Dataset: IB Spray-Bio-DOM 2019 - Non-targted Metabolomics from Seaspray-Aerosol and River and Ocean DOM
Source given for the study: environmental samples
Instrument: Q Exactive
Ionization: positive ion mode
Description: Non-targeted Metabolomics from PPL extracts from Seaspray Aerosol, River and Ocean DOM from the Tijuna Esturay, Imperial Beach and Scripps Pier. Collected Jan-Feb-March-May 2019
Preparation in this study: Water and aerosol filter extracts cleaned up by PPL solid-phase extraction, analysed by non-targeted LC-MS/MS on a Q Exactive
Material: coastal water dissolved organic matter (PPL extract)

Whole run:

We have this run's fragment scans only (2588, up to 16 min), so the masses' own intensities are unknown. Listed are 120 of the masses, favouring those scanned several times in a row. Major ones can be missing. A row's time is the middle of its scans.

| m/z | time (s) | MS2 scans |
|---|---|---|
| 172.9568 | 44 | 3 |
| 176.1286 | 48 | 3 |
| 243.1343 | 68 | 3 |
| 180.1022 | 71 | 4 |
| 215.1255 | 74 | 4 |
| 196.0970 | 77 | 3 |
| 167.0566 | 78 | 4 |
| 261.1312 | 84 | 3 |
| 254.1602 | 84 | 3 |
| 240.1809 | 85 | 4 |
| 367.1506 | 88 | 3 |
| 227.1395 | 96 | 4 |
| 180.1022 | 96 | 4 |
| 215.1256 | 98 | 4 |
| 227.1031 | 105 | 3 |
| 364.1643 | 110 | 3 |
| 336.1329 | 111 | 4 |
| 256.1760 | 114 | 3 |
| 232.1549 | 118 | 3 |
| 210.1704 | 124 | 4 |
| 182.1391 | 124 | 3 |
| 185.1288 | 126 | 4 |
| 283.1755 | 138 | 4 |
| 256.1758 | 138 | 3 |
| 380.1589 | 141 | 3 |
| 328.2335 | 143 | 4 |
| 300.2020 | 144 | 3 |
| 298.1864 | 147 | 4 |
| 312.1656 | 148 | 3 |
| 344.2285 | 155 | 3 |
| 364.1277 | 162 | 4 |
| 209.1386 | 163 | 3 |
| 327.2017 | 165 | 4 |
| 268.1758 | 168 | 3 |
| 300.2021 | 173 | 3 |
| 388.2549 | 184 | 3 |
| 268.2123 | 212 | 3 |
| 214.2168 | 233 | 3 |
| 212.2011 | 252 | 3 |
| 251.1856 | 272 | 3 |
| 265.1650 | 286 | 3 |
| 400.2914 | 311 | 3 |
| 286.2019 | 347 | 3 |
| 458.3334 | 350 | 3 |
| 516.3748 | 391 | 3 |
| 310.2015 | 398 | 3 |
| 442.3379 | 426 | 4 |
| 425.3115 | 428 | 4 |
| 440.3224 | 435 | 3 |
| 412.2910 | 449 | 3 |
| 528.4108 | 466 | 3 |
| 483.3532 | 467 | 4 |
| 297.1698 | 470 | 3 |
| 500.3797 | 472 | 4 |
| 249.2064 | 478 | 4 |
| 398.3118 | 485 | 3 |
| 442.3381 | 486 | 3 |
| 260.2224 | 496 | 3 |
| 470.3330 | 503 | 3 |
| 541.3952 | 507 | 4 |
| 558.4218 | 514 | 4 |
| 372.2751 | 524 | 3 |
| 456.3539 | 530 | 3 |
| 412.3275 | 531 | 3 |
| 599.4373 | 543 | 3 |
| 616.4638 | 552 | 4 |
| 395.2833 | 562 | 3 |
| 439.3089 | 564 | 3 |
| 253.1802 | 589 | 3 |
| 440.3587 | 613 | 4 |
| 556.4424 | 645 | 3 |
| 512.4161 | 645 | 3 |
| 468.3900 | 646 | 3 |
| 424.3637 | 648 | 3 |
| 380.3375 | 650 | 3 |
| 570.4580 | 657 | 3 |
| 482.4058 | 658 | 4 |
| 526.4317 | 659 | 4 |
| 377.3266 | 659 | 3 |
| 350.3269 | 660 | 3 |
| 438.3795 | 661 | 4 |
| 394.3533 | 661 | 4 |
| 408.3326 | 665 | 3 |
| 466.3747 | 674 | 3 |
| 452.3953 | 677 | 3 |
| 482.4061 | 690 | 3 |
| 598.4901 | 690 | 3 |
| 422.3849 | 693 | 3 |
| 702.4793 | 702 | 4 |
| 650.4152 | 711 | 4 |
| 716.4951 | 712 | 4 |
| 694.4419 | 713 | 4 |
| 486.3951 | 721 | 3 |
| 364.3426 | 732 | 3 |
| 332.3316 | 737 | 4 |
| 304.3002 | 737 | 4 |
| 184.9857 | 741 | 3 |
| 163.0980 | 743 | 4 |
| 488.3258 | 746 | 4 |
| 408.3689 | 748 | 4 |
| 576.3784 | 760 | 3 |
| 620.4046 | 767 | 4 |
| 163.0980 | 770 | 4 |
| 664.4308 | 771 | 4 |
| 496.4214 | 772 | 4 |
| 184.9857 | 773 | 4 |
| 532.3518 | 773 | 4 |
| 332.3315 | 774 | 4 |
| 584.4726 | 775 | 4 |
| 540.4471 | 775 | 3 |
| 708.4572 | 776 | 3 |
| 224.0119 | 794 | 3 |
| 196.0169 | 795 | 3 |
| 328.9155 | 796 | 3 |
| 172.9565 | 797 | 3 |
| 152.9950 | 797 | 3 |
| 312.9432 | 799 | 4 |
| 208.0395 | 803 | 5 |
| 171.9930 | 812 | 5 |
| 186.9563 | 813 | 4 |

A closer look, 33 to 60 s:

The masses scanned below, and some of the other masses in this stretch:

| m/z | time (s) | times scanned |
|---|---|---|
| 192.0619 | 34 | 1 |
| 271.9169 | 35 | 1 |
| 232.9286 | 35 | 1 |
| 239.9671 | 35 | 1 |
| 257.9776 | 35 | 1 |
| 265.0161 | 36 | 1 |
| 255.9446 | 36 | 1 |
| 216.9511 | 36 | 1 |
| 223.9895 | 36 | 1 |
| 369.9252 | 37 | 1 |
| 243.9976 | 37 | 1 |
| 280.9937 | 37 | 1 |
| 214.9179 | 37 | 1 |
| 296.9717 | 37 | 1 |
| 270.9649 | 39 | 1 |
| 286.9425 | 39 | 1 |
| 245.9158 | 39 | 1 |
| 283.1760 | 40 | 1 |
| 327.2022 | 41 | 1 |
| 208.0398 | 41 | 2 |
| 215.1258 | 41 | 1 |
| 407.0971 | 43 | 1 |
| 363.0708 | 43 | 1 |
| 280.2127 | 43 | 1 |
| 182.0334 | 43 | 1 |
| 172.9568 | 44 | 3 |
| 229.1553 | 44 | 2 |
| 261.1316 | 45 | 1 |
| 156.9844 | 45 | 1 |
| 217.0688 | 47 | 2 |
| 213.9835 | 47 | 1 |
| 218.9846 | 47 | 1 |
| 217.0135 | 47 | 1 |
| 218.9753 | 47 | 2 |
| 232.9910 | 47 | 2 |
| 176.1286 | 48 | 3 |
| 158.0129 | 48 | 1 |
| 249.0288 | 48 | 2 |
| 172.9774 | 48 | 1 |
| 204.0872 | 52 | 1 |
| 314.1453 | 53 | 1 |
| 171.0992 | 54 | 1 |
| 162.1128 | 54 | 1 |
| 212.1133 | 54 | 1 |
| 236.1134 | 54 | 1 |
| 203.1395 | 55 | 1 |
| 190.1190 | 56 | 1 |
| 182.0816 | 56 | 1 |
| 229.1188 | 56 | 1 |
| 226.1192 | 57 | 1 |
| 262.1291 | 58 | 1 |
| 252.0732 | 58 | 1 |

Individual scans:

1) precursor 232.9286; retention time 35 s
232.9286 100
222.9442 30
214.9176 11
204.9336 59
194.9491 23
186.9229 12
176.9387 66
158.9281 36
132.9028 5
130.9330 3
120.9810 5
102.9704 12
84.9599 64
Reads as inorganic or metal-containing ion.

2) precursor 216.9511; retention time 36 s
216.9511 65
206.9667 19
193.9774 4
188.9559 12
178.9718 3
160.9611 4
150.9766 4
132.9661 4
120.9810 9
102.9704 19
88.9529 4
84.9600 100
Reads as inorganic or metal-containing ion.

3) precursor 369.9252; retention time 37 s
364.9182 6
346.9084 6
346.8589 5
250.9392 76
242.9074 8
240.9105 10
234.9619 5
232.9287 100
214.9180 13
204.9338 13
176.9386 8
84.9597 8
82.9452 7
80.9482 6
Reads as inorganic or metal-containing ion.

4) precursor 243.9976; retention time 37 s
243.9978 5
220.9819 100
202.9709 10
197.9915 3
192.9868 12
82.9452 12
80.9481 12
Reads as inorganic or metal-containing ion.

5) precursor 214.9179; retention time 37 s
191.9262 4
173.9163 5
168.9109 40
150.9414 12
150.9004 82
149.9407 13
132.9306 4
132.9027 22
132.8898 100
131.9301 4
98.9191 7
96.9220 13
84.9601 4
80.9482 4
Reads as inorganic or metal-containing ion.

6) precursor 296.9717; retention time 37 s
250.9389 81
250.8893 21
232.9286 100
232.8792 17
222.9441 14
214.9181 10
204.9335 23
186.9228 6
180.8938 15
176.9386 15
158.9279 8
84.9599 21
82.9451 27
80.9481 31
Reads as inorganic or metal-containing ion.

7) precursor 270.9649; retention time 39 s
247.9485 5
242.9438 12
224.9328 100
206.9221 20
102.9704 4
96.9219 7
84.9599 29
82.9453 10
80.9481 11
Reads as inorganic or metal-containing ion.

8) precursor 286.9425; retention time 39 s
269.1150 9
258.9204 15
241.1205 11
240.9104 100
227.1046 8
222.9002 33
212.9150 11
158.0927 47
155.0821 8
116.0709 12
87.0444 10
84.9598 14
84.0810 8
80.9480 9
Reads as inorganic or metal-containing ion. This scan alone may not settle the call.

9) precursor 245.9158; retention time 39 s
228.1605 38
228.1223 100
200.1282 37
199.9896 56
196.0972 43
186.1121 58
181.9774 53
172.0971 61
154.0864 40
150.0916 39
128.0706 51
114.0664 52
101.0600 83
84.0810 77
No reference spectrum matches. No confident formula.

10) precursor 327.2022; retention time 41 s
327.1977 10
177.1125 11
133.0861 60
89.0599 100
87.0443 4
The ion is C14H31O8+.
Peak assignments: 89.0599: C4H9O2+; 133.0861: C6H13O3+; 177.1125: C8H17O4+

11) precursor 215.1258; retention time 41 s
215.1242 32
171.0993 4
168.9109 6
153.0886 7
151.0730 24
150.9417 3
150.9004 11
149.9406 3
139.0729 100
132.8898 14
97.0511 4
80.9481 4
Tentatively 2-N,4-N-bis(methoxymethyl)-1,3,5-triazine-2,4,6-triamine, COCNc1nc(N)nc(NCOC)n1 or a related isomer (C7H14N6O2, [M+H]+).

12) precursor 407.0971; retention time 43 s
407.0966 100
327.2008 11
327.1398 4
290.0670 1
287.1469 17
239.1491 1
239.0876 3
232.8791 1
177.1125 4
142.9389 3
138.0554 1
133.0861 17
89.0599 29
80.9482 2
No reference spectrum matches. No confident formula. Losses from the precursor: SO3 to 327.1398. By mass alone: 133.0861 C6H13O3+, 89.0599 C4H9O2+. Commonly read as 133.0861 (polyethylene glycol unit), 89.0599 (polyethylene glycol unit), though other structures fit.

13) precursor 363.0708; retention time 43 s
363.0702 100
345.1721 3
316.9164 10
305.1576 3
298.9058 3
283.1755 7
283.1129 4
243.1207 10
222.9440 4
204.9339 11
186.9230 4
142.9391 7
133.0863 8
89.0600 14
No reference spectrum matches. No confident formula. Losses from the precursor: SO3 to 283.1129. By mass alone: 133.0863 C6H13O3+, 89.0600 C4H9O2+. Commonly read as 133.0863 (polyethylene glycol unit), 89.0600 (polyethylene glycol unit), though other structures fit.

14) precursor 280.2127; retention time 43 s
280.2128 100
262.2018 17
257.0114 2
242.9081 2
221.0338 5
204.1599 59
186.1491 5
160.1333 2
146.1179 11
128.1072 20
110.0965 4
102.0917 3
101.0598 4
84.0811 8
C13H30NO5+; most likely C13H29NO5 as [M+H]+. No structure assigned.
Peak assignments: 84.0811: C5H10N+; 101.0598: C5H9O2+; 102.0917: C5H12NO+; 110.0965: C7H12N+; 128.1072: C7H14NO+; 146.1179: C7H16NO2+; 186.1491: C10H20NO2+; 204.1599: C10H22NO3+; 262.2018: C13H28NO4+; 280.2128: C13H30NO5+ precursor

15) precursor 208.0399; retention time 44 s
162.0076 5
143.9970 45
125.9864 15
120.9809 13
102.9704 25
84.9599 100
Probably not a sample metabolite as such: calcium adduct ion, CaC7H10N3O2+.

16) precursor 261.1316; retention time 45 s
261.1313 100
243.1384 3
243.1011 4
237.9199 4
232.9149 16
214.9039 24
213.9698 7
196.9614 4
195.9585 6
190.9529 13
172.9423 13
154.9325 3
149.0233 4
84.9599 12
Reads as inorganic or metal-containing ion. This scan alone may not settle the call.

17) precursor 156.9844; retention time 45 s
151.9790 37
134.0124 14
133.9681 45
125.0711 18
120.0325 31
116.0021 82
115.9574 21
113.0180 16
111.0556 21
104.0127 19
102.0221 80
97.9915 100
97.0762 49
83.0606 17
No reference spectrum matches. No confident formula.

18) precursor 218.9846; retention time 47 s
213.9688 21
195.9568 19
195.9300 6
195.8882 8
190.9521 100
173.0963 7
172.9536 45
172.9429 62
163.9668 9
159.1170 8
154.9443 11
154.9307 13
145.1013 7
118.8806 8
Reads as inorganic or metal-containing ion.

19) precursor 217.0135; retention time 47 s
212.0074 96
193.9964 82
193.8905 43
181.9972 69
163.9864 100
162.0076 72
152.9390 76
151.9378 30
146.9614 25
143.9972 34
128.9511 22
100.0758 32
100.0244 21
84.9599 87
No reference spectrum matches. No confident formula.

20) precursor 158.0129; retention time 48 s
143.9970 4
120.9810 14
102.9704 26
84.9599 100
Reads as inorganic or metal-containing ion.

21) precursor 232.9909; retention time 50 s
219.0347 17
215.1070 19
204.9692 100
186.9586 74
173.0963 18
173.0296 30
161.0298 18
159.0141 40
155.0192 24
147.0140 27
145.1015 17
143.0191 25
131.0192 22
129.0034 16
Reads as inorganic or metal-containing ion. This scan alone may not settle the call.

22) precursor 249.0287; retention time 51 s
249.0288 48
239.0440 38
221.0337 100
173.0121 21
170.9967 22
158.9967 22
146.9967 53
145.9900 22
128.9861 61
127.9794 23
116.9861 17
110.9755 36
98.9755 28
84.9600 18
Probably not a sample metabolite as such: calcium adduct ion, CaC7H13O7+.

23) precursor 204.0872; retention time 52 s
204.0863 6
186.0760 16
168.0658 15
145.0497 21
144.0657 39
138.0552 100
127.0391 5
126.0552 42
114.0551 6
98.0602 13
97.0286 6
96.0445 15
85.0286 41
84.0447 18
The ion is C8H14NO5+. Possibly formed in the source.
Peak assignments: 84.0447: C4H6NO+; 85.0286: C4H5O2+; 96.0445: C5H6NO+; 97.0286: C5H5O2+; 98.0602: C5H8NO+; 114.0551: C5H8NO2+; 126.0552: C6H8NO2+; 127.0391: C6H7O3+; 138.0552: C7H8NO2+; 144.0657: C6H10NO3+; 145.0497: C6H9O4+; 168.0658: C8H10NO3+; 186.0760: C8H12NO4+; 204.0863: C8H14NO5+ precursor

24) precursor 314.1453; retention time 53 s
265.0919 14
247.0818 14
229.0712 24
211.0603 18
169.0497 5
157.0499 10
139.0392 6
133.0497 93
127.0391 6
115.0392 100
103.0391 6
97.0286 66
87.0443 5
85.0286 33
C11H24NO9+; most likely C11H20O9 as [M+NH4]+. No structure assigned.
Peak assignments: 85.0286: C4H5O2+; 87.0443: C4H7O2+; 97.0286: C5H5O2+; 103.0391: C4H7O3+; 115.0392: C5H7O3+; 127.0391: C6H7O3+; 133.0497: C5H9O4+; 139.0392: C7H7O3+; 157.0499: C7H9O4+; 169.0497: C8H9O4+; 211.0603: C10H11O5+; 229.0712: C10H13O6+; 247.0818: C10H15O7+; 265.0919: C10H17O8+

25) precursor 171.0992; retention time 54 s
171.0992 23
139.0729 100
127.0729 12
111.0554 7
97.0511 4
C5H11N6O+; most likely C5H10N6O as [M+H]+. No structure assigned. Likely class: Triazines.
Chance of each structure for C5H10N6O [M+H]+: 2-N-(methoxymethyl)-1,3,5-triazine-2,4,6-triamine, COCNc1nc(N)nc(N)n1 (0.46); other (0.54)

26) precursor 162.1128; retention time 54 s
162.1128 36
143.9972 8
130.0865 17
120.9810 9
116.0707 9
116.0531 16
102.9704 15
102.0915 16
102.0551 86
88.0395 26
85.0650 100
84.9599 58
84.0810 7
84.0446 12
The ion is C7H16NO3+.
Peak assignments: 84.0446: C4H6NO+; 84.0810: C5H10N+; 85.0650: C5H9O+; 88.0395: C3H6NO2+; 102.0551: C4H8NO2+; 102.0915: C5H12NO+; 116.0707: C5H10NO2+; 130.0865: C6H12NO2+; 162.1128: C7H16NO3+ precursor

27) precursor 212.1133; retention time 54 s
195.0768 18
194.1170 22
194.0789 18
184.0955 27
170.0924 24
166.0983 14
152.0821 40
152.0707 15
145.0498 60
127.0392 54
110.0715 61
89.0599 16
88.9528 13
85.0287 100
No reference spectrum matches. No confident formula. By mass alone: 170.0924 C7H12N3O2+, 166.0983 C8H12N3O+, 152.0821 C7H10N3O+, 110.0715 C5H8N3+, 89.0599 C4H9O2+. Commonly read as 110.0715 (histidine immonium), 89.0599 (polyethylene glycol unit), though other structures fit.

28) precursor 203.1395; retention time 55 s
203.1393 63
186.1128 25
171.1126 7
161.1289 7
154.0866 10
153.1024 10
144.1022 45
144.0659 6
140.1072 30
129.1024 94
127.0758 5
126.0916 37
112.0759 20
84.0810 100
C9H19N2O3+; most likely C9H18N2O3 as [M+H]+. No structure assigned. Likely class: Carboxylic acids and derivatives.
Peak assignments: 84.0810: C5H10N+; 112.0759: C6H10NO+; 126.0916: C7H12NO+; 127.0758: C7H11O2+; 129.1024: C6H13N2O+; 140.1072: C8H14NO+; 144.0659: C6H10NO3+; 144.1022: C7H14NO2+; 153.1024: C8H13N2O+; 154.0866: C8H12NO2+; 161.1289: C7H17N2O2+; 171.1126: C8H15N2O2+; 186.1128: C9H16NO3+; 203.1393: C9H19N2O3+ precursor
Chance of each structure for C9H18N2O3 [M+H]+: N(alpha)-acetyl-lysine methyl ester, COC(=O)C(CCCCN)NC(C)=O (0.47); other (0.53)

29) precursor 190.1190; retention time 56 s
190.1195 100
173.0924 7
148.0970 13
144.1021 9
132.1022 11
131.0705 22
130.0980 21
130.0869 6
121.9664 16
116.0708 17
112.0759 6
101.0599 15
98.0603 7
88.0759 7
C7H16N3O3+; most likely C7H15N3O3 as [M+H]+. No structure assigned.
Peak assignments: 88.0759: C4H10NO+; 98.0603: C5H8NO+; 101.0599: C5H9O2+; 112.0759: C6H10NO+; 116.0708: C5H10NO2+; 130.0869: C6H12NO2+; 130.0980: C5H12N3O+; 131.0705: C6H11O3+; 132.1022: C6H14NO2+; 148.0970: C6H14NO3+; 173.0924: C7H13N2O3+; 190.1195: C7H16N3O3+ precursor

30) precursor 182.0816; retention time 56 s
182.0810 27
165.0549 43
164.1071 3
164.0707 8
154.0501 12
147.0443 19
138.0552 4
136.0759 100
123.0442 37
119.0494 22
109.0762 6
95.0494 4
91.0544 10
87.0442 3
The ion is C9H12NO3+. Likely class: Carboxylic acids and derivatives.
Peak assignments: 91.0544: C7H7+; 119.0494: C8H7O+; 123.0442: C7H7O2+; 136.0759: C8H10NO+; 147.0443: C9H7O2+; 154.0501: C7H8NO3+; 164.0707: C9H10NO2+; 165.0549: C9H9O3+; 182.0810: C9H12NO3+ precursor

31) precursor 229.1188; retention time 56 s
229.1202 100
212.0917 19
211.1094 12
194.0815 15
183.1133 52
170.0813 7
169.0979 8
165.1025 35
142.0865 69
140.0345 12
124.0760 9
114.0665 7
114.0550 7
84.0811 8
C10H17N2O4+; most likely C10H16N2O4 as [M+H]+. No structure assigned.
Peak assignments: 84.0811: C5H10N+; 114.0550: C5H8NO2+; 124.0760: C7H10NO+; 140.0345: C6H6NO3+; 142.0865: C7H12NO2+; 165.1025: C9H13N2O+; 169.0979: C8H13N2O2+; 170.0813: C8H12NO3+; 183.1133: C9H15N2O2+; 194.0815: C10H12NO3+; 212.0917: C10H14NO4+; 229.1202: C10H17N2O4+ precursor

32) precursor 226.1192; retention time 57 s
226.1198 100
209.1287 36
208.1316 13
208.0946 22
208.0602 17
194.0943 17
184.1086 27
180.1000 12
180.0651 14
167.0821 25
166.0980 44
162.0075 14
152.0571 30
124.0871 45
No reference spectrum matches. No confident formula. Losses from the precursor: C2H2O to 184.1086, C2H4O2 to 166.0980. By mass alone: 167.0821 C8H11N2O2+, 166.0980 C8H12N3O+, 124.0871 C6H10N3+.

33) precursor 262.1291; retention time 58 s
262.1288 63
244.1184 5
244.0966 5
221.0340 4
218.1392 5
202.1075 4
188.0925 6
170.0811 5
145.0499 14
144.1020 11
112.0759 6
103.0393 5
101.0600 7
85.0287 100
Fragments are those of a acylcarnitine. Mass fits CAR 4:1;O2, C11H19NO6, as [M+H]+.
Peak assignments: 85.0287: C4H5O2+; 101.0600: C5H9O2+; 103.0393: C4H7O3+; 112.0759: C6H10NO+; 144.1020: C7H14NO2+; 145.0499: C6H9O4+; 170.0811: C8H12NO3+; 188.0925: C8H14NO4+; 202.1075: C9H16NO4+; 218.1392: C10H20NO4+; 244.1184: C11H18NO5+; 262.1288: C11H20NO6+ precursor

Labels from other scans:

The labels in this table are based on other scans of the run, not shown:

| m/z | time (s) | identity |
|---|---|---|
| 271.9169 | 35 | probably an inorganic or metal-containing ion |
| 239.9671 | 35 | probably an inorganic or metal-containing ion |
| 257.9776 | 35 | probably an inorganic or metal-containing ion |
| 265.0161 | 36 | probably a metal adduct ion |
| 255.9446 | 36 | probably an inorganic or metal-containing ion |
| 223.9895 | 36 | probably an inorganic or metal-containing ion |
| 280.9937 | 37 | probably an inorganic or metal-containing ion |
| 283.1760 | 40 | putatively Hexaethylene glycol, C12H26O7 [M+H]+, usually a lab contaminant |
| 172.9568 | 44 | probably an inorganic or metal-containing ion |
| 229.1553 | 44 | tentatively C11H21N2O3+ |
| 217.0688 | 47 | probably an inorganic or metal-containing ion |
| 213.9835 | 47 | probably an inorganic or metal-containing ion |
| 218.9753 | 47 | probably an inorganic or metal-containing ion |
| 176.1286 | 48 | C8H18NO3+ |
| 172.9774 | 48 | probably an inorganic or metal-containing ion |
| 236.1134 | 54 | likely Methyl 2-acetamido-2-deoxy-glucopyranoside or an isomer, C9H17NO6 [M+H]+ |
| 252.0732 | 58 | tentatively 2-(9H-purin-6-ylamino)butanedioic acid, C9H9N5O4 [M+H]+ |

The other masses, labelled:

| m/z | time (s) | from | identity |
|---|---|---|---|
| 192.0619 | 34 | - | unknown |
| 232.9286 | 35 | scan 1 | probably an inorganic or metal-containing ion |
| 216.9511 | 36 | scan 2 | probably an inorganic or metal-containing ion |
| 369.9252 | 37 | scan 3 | probably an inorganic or metal-containing ion |
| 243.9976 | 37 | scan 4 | probably an inorganic or metal-containing ion |
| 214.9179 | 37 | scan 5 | probably an inorganic or metal-containing ion |
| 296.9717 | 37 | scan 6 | probably an inorganic or metal-containing ion |
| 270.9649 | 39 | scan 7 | probably an inorganic or metal-containing ion |
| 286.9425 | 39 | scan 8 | probably an inorganic or metal-containing ion |
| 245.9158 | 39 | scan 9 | unknown |
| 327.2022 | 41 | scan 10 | C14H31O8+ |
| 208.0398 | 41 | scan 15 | probably a calcium adduct ion |
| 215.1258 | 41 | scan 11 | tentatively 2-N,4-N-bis(methoxymethyl)-1,3,5-triazine-2,4,6-triamine or an isomer, C7H14N6O2 [M+H]+, usually a lab contaminant |
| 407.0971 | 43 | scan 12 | unknown |
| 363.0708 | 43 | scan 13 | unknown |
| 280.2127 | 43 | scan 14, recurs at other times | probably C13H29NO5 [M+H]+ (perhaps background, or a peak's tail) |
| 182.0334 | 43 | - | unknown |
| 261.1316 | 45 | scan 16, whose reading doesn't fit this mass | unknown |
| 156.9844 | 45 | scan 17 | unknown |
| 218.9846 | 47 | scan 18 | probably an inorganic or metal-containing ion |
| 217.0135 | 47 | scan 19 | unknown |
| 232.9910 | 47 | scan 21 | probably an inorganic or metal-containing ion |
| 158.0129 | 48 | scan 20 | probably an inorganic or metal-containing ion |
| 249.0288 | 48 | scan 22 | probably a calcium adduct ion |
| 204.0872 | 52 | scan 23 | C8H14NO5+ |
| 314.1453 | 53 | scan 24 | probably C11H20O9 [M+NH4]+ |
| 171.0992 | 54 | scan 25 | probably C5H10N6O [M+H]+ |
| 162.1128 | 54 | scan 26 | C7H16NO3+ |
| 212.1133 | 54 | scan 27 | unknown |
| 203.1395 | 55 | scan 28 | probably C9H18N2O3 [M+H]+ |
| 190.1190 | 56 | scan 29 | probably C7H15N3O3 [M+H]+ |
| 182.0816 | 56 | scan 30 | C9H12NO3+ |
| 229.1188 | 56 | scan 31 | probably C10H16N2O4 [M+H]+ |
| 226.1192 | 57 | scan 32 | unknown |
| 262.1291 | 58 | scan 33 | CAR 4:1;O2, C11H19NO6 [M+H]+ |